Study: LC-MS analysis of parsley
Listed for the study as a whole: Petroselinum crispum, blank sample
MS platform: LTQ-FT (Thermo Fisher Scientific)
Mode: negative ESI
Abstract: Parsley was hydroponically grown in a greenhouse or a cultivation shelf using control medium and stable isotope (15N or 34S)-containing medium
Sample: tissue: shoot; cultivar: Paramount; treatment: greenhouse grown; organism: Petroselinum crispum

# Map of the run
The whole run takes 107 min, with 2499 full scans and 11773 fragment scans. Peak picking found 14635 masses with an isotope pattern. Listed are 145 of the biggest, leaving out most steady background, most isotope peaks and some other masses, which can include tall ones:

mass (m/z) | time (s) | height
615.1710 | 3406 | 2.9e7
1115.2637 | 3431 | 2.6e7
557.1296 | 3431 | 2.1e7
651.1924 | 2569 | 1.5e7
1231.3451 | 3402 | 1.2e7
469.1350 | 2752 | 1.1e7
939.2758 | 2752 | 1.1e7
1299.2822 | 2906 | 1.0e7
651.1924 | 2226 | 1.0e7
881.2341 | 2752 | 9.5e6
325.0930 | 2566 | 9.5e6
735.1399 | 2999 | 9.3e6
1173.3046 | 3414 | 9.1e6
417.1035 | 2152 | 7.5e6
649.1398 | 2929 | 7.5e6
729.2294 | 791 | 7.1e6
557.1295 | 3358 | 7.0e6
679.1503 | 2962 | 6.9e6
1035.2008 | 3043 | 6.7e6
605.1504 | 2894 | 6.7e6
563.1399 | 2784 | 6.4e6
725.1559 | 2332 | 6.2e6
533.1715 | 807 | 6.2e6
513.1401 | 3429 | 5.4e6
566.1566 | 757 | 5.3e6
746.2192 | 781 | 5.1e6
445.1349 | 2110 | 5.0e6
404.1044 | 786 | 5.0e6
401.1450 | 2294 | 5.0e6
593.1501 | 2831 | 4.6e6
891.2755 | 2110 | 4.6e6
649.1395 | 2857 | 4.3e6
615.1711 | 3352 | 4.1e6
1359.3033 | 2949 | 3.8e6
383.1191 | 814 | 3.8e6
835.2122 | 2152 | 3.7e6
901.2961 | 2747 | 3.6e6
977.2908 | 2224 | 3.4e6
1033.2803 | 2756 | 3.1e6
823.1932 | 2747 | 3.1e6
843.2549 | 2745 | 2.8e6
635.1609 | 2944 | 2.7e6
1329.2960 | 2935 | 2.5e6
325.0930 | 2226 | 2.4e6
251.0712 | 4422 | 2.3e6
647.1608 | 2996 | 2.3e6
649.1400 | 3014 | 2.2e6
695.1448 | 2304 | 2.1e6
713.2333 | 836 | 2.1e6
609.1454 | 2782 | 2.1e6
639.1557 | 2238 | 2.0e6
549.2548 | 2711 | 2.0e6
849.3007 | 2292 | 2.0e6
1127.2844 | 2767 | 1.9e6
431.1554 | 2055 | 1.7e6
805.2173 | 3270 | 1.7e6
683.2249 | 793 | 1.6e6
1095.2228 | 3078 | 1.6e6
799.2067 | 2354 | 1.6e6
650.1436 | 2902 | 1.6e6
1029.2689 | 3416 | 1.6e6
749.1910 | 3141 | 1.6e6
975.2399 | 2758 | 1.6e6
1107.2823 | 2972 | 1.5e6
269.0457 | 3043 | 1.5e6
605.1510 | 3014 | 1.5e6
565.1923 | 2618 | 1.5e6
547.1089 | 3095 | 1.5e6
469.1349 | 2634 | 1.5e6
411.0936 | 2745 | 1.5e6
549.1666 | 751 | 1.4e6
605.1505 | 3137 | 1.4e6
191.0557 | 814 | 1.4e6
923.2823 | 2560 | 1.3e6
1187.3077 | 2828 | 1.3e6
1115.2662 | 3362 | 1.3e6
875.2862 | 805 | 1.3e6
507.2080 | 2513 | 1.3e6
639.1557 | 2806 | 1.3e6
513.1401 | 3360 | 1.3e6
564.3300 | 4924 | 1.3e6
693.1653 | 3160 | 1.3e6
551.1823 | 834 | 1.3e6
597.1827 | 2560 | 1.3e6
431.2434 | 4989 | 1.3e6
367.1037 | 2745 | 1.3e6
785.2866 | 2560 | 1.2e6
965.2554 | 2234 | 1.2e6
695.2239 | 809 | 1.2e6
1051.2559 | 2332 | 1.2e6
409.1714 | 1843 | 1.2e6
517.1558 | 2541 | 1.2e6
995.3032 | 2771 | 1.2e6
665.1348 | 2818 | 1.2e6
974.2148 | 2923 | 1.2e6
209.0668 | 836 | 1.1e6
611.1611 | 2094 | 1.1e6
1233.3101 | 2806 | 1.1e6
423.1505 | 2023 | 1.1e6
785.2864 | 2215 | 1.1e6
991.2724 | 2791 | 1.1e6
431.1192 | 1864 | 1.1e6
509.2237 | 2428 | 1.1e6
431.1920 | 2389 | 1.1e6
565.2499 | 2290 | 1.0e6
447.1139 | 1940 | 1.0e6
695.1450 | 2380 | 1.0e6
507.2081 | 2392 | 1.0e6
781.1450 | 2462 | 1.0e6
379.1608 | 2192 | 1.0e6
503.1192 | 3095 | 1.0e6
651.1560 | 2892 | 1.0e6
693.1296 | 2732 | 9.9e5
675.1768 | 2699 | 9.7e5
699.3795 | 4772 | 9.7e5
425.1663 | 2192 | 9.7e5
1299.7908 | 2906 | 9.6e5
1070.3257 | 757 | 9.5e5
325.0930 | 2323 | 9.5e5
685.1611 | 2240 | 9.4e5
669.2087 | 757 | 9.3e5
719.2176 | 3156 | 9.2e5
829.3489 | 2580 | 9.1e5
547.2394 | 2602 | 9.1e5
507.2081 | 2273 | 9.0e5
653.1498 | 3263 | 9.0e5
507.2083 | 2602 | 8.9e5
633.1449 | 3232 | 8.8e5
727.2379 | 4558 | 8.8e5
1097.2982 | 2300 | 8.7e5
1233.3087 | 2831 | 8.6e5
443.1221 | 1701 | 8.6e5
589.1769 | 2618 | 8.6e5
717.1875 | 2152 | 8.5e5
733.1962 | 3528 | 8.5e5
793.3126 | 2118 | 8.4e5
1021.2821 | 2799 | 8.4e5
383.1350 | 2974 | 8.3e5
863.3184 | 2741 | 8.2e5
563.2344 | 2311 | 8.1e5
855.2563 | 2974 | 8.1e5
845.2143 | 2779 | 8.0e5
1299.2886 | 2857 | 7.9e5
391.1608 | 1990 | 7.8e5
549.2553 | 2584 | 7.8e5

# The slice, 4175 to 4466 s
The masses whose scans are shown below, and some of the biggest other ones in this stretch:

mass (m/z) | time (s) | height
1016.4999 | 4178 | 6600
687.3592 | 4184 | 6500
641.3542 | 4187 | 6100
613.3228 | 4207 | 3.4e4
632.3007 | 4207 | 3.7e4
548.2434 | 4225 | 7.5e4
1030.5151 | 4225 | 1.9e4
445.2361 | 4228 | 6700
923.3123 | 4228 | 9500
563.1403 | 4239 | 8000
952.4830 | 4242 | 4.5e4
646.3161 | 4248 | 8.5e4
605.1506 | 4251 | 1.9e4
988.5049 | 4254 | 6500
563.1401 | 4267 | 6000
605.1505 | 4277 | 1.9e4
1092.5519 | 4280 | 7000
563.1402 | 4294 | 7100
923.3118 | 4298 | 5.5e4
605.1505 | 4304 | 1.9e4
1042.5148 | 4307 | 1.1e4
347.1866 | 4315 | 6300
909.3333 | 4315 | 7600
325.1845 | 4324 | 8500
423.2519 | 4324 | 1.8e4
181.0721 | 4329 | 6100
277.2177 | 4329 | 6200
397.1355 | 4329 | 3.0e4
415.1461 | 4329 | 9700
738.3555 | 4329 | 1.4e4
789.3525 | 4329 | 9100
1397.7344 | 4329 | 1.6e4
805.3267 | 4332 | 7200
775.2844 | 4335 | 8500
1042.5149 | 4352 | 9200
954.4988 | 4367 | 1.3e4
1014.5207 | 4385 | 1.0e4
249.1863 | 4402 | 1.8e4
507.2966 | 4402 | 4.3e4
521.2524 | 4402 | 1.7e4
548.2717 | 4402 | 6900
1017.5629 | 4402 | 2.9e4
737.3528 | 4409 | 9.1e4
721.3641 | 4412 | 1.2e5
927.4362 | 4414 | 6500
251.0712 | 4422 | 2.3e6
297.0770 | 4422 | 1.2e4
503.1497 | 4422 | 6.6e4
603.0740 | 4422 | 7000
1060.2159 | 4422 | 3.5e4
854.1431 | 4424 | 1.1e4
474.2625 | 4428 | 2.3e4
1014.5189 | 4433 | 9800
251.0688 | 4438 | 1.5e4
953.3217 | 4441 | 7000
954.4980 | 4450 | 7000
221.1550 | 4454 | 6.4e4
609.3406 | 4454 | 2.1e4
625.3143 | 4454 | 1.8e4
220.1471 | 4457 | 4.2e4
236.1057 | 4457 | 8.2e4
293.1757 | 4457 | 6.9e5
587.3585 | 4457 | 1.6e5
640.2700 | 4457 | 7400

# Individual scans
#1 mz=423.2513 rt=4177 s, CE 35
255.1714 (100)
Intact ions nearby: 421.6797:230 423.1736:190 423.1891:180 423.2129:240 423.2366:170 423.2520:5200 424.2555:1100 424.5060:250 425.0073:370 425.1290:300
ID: Candidate ion formulas, none certain: C22H35N2O6-, score 0.11.

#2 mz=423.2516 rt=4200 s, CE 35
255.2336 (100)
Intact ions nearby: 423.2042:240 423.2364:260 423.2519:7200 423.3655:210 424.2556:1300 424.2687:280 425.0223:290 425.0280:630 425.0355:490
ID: Ion formula probably C20H40O7P-. (p = 0.52).
Chance of each structure for C20H41O7P [M-H]-: CCCCCCCCCCCCCCCC(=O)OCC(O)COP(=O)(O)OC: 26%; none of these: 74%

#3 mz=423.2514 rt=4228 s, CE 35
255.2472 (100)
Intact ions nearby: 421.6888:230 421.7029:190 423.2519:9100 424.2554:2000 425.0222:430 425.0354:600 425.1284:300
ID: Ion formula probably C20H40O7P-. This scan alone may not settle the call.

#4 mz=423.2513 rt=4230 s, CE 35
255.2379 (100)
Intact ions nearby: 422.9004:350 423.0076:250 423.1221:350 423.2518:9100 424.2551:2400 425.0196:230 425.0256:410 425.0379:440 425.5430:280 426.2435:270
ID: Ion formula probably C20H40O7P-. This scan alone may not settle the call.

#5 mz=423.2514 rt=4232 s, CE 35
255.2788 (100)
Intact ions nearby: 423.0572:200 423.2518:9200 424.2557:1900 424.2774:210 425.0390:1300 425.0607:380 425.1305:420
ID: Ion formula probably C20H40O7P-. This scan alone may not settle the call. Much of the strong signal is not assigned to this ion.

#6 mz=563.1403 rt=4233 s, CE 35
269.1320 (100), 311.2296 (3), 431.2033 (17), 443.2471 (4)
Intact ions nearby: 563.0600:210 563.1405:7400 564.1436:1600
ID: Ion formula probably C26H27O14-. This scan alone may not settle the call.

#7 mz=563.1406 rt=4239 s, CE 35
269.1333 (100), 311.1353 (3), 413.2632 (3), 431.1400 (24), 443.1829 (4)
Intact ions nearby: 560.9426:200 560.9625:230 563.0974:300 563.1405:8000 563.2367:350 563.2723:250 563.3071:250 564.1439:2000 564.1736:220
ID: Tentatively Apiin, O=c1cc(-c2ccc(O)cc2)oc2cc(OC3OC(CO)C(O)C(O)C3OC3OCC(O)(CO)C3O)cc(O)c12 or a related isomer (C26H28O14, [M-H]-). (p = 0.60).
Chance of each structure for C26H28O14 [M-H]-: Apiin, O=c1cc(-c2ccc(O)cc2)oc2cc(OC3OC(CO)C(O)C(O)C3OC3OCC(O)(CO)C3O)cc(O)c12: 15%; Schaftoside, O=c1cc(-c2ccc(O)cc2)oc2c(C3OCC(O)C(O)C3O)c(O)c(C3OC(CO)C(O)C(O)C3O)c(O)c12: 5%; none of these: 80%

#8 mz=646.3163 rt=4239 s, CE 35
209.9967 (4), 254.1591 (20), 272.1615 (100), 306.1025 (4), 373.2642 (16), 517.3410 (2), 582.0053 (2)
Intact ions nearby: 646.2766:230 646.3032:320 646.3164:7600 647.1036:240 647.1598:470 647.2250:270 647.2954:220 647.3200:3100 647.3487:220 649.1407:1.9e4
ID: Candidate ion formulas, none certain: C33H48N3O8S-, score 0.08.

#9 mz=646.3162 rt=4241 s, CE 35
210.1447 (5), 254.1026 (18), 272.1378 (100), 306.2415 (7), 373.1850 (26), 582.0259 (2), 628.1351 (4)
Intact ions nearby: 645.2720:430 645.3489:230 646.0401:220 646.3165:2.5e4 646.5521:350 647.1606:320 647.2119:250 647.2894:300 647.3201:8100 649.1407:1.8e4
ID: Candidate ion formulas, none certain: C36H47F3NO4S-, score 0.18.

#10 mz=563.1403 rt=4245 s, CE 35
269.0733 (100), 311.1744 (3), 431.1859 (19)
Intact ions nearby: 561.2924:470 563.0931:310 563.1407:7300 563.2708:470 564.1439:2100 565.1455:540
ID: The ion is C26H27O14-. This scan alone may not settle the call. Much of the strong signal is not assigned to this ion.

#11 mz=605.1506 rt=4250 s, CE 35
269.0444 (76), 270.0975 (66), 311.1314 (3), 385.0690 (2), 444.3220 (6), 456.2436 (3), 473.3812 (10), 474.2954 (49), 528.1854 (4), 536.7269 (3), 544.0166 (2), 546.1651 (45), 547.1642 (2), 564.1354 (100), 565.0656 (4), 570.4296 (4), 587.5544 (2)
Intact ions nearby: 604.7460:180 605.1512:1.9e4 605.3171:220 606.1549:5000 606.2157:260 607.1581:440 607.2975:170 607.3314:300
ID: Candidate ion formulas, none certain: C39H23F2N2OS-, score 0.27.

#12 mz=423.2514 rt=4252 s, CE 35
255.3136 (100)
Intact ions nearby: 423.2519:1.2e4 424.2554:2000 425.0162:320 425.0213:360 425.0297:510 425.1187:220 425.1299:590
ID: Ion formula probably C20H40O7P-. Much of the strong signal is not assigned to this ion.

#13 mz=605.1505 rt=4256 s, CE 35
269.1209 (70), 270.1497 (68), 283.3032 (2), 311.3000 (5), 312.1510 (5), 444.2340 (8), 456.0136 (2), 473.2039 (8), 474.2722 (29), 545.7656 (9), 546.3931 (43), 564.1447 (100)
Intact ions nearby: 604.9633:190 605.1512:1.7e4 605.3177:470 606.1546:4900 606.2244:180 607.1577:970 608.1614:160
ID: Ion formula probably C28H29O15-. This scan alone may not settle the call.

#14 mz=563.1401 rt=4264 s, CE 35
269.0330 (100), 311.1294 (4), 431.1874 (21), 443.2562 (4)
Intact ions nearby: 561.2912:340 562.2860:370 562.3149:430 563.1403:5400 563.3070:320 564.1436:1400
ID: Ion formula probably C26H27O14-. This scan alone may not settle the call. Much of the strong signal is not assigned to this ion.

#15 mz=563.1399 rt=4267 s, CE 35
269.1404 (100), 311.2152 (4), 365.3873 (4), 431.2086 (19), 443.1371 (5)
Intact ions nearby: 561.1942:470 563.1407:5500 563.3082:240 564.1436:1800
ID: Ion formula probably C26H27O14-. This scan alone may not settle the call. (p = 0.77).
Chance of each structure for C26H28O14 [M-H]-: Schaftoside, O=c1cc(-c2ccc(O)cc2)oc2c(C3OCC(O)C(O)C3O)c(O)c(C3OC(CO)C(O)C(O)C3O)c(O)c12: 19%; none of these: 81%

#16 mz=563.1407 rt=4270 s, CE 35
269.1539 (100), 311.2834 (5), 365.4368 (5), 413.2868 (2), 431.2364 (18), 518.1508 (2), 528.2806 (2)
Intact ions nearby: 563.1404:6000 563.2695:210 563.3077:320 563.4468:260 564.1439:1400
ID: Ion C26H27O14-, likely [M-H]- of C26H28O14; structure open. This scan alone may not settle the call. (p = 0.75).
Chance of each structure for C26H28O14 [M-H]-: Apiin, O=c1cc(-c2ccc(O)cc2)oc2cc(OC3OC(CO)C(O)C(O)C3OC3OCC(O)(CO)C3O)cc(O)c12: 14%; O=c1cc(-c2ccc(O)cc2)oc2cc(OC3OC(CO)C(OC4OCC(O)(CO)C4O)C(O)C3O)cc(O)c12: 4%; O=c1cc(OC2OC(CO)C(O)C(O)C2OC2OCC(O)(CO)C2O)cc2oc(-c3ccc(O)cc3)cc(O)c1-2: 4%; O=c1cc(-c2ccc(OC3OC(CO)C(OC4OC(CO)C(O)C4O)C(O)C3O)cc2)oc2cc(O)cc(O)c12: 4%; lucidin 3-O-beta-primveroside, O=C1c2ccccc2C(=O)c2c1cc(OC1OC(COC3OCC(O)C(O)C3O)C(O)C(O)C1O)c(CO)c2O: 3%; none of these: 71%

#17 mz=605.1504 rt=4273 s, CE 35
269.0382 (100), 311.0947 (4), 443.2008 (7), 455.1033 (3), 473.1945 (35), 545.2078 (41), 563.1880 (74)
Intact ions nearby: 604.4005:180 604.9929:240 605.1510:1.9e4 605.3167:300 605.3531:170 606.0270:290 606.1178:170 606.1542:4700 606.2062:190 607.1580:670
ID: Ion formula probably C28H29O15-. This scan alone may not settle the call. Much of the strong signal is not assigned to this ion.

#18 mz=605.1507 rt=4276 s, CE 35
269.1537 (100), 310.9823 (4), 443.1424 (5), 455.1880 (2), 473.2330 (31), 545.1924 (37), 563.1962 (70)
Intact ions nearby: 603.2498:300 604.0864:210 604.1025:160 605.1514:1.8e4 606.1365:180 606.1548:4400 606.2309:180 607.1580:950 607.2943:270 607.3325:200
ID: Ion formula probably C28H29O15-. This scan alone may not settle the call. Much of the strong signal is not assigned to this ion.

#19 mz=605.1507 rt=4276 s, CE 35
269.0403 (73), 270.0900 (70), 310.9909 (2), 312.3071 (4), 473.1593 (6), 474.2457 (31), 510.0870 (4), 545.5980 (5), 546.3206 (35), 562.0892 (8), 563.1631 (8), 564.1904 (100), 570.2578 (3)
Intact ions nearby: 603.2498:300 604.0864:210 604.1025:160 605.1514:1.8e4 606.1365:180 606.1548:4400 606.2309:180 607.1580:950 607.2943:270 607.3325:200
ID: Ion formula probably C28H29O15-. This scan alone may not settle the call. Much of the strong signal is not assigned to this ion.

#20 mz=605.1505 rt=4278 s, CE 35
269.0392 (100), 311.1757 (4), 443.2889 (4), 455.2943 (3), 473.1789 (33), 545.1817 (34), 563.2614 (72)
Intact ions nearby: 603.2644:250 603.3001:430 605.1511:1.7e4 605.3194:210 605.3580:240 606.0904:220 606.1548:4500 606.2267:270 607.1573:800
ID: Ion formula probably C28H29O15-. This scan alone may not settle the call.

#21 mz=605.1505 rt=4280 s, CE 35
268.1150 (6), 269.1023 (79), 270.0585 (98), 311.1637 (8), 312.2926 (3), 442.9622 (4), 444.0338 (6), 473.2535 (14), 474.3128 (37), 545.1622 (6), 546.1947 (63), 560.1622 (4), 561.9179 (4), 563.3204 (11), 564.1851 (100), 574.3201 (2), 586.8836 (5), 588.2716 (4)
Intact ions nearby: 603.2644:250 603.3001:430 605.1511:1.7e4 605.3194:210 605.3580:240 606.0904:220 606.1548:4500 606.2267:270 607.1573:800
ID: Ion formula probably C28H29O15-. Much of the strong signal is not assigned to this ion.

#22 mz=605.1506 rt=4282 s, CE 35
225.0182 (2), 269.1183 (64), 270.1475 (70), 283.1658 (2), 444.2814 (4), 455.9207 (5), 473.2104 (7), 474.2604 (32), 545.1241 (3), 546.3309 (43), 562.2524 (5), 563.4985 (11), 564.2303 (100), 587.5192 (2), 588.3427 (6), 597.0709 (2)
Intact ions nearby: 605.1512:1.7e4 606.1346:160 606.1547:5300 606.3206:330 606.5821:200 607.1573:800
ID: Ion formula probably C28H29O15-. Much of the strong signal is not assigned to this ion.

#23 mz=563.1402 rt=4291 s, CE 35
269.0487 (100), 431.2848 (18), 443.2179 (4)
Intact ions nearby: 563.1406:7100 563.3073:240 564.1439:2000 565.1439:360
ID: The ion is C26H27O14-. This scan alone may not settle the call.

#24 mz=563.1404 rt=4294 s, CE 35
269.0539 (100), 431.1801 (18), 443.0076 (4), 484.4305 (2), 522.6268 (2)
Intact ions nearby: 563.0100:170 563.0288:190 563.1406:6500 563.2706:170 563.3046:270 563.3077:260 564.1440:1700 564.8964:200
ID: The ion is C26H27O14-. This scan alone may not settle the call.

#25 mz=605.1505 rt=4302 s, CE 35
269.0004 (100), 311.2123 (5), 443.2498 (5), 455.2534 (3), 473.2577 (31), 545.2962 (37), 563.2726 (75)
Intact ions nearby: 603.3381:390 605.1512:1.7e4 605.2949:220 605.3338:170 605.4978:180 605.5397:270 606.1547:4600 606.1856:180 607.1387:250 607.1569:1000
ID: Ion formula probably C28H29O15-. Much of the strong signal is not assigned to this ion.

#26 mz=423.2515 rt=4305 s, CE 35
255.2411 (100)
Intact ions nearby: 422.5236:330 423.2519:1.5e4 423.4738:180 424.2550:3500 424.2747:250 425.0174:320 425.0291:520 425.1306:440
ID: Ion formula probably C20H40O7P-. This scan alone may not settle the call.

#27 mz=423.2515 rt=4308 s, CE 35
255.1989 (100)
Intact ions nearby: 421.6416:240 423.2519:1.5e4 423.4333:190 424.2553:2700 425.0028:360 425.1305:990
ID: Ion formula probably C20H40O7P-. This scan alone may not settle the call.

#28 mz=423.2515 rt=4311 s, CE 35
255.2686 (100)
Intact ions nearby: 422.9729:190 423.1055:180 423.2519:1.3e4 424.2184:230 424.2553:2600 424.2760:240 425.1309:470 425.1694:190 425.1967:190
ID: Ion formula probably C20H40O7P-. (p = 0.85)

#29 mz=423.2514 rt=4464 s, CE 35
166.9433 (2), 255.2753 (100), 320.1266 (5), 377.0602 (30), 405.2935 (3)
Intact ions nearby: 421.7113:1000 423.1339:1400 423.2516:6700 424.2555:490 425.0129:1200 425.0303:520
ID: Ion formula probably C20H40O7P-. Much of the strong signal is not assigned to this ion.

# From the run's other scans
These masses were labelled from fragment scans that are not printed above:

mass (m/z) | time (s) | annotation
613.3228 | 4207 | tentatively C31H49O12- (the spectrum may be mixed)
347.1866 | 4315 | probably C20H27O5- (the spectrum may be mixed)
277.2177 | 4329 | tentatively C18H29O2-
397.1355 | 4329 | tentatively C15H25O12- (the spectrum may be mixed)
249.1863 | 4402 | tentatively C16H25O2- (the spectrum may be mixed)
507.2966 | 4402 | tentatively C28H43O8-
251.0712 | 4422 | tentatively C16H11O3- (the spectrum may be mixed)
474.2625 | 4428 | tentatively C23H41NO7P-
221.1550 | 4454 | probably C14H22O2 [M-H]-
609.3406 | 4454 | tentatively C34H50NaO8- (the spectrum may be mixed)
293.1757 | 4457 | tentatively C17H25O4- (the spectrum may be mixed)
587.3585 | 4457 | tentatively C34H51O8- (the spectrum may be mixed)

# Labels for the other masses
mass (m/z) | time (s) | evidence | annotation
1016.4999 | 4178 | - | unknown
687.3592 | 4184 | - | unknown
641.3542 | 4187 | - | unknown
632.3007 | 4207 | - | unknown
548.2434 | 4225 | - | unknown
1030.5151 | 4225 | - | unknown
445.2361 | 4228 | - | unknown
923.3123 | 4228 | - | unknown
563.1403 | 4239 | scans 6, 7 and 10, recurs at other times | tentatively Apiin or an isomer, C26H28O14 [M-H]- (perhaps background, or a peak's tail)
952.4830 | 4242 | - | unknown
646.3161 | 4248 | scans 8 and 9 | unknown
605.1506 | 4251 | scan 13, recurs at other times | tentatively C28H29O15- (perhaps background, or a peak's tail)
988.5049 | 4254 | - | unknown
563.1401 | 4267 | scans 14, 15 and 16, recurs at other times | probably C26H28O14 [M-H]- (perhaps background, or a peak's tail)
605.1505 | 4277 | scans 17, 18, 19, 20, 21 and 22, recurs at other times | tentatively C28H29O15- (the spectrum may be mixed) (perhaps background, or a peak's tail)
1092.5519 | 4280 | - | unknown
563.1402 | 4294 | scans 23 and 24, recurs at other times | probably C26H27O14- (perhaps background, or a peak's tail)
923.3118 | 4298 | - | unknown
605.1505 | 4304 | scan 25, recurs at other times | tentatively C28H29O15- (the spectrum may be mixed) (perhaps background, or a peak's tail)
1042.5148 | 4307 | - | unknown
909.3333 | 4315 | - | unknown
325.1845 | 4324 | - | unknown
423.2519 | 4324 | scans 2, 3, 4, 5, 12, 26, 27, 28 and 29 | tentatively C20H40O7P-
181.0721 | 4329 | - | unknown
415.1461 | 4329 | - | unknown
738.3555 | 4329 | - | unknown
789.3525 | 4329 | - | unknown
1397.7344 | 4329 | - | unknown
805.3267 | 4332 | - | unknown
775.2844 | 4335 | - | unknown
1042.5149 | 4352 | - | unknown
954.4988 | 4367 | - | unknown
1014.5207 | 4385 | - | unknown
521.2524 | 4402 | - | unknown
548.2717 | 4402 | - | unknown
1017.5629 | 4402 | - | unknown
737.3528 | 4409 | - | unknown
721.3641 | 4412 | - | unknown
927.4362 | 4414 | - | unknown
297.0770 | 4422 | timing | probably [M+HCOO]- of the molecule that gives 251.0712 (tentatively C16H12O3)
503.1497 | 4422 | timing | probably [2M-H]- of the molecule that gives 251.0712 (tentatively C16H12O3)
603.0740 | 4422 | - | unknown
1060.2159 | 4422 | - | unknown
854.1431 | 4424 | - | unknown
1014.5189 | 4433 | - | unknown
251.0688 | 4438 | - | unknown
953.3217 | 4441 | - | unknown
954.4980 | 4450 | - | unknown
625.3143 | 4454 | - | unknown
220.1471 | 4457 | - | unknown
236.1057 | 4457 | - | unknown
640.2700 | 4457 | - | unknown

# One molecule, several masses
- At 4422 s, 3 masses probably come from one molecule, C16H12O3: 251.0712 [M-H]-, 297.0770 [M+HCOO]- and 503.1497 [2M-H]-.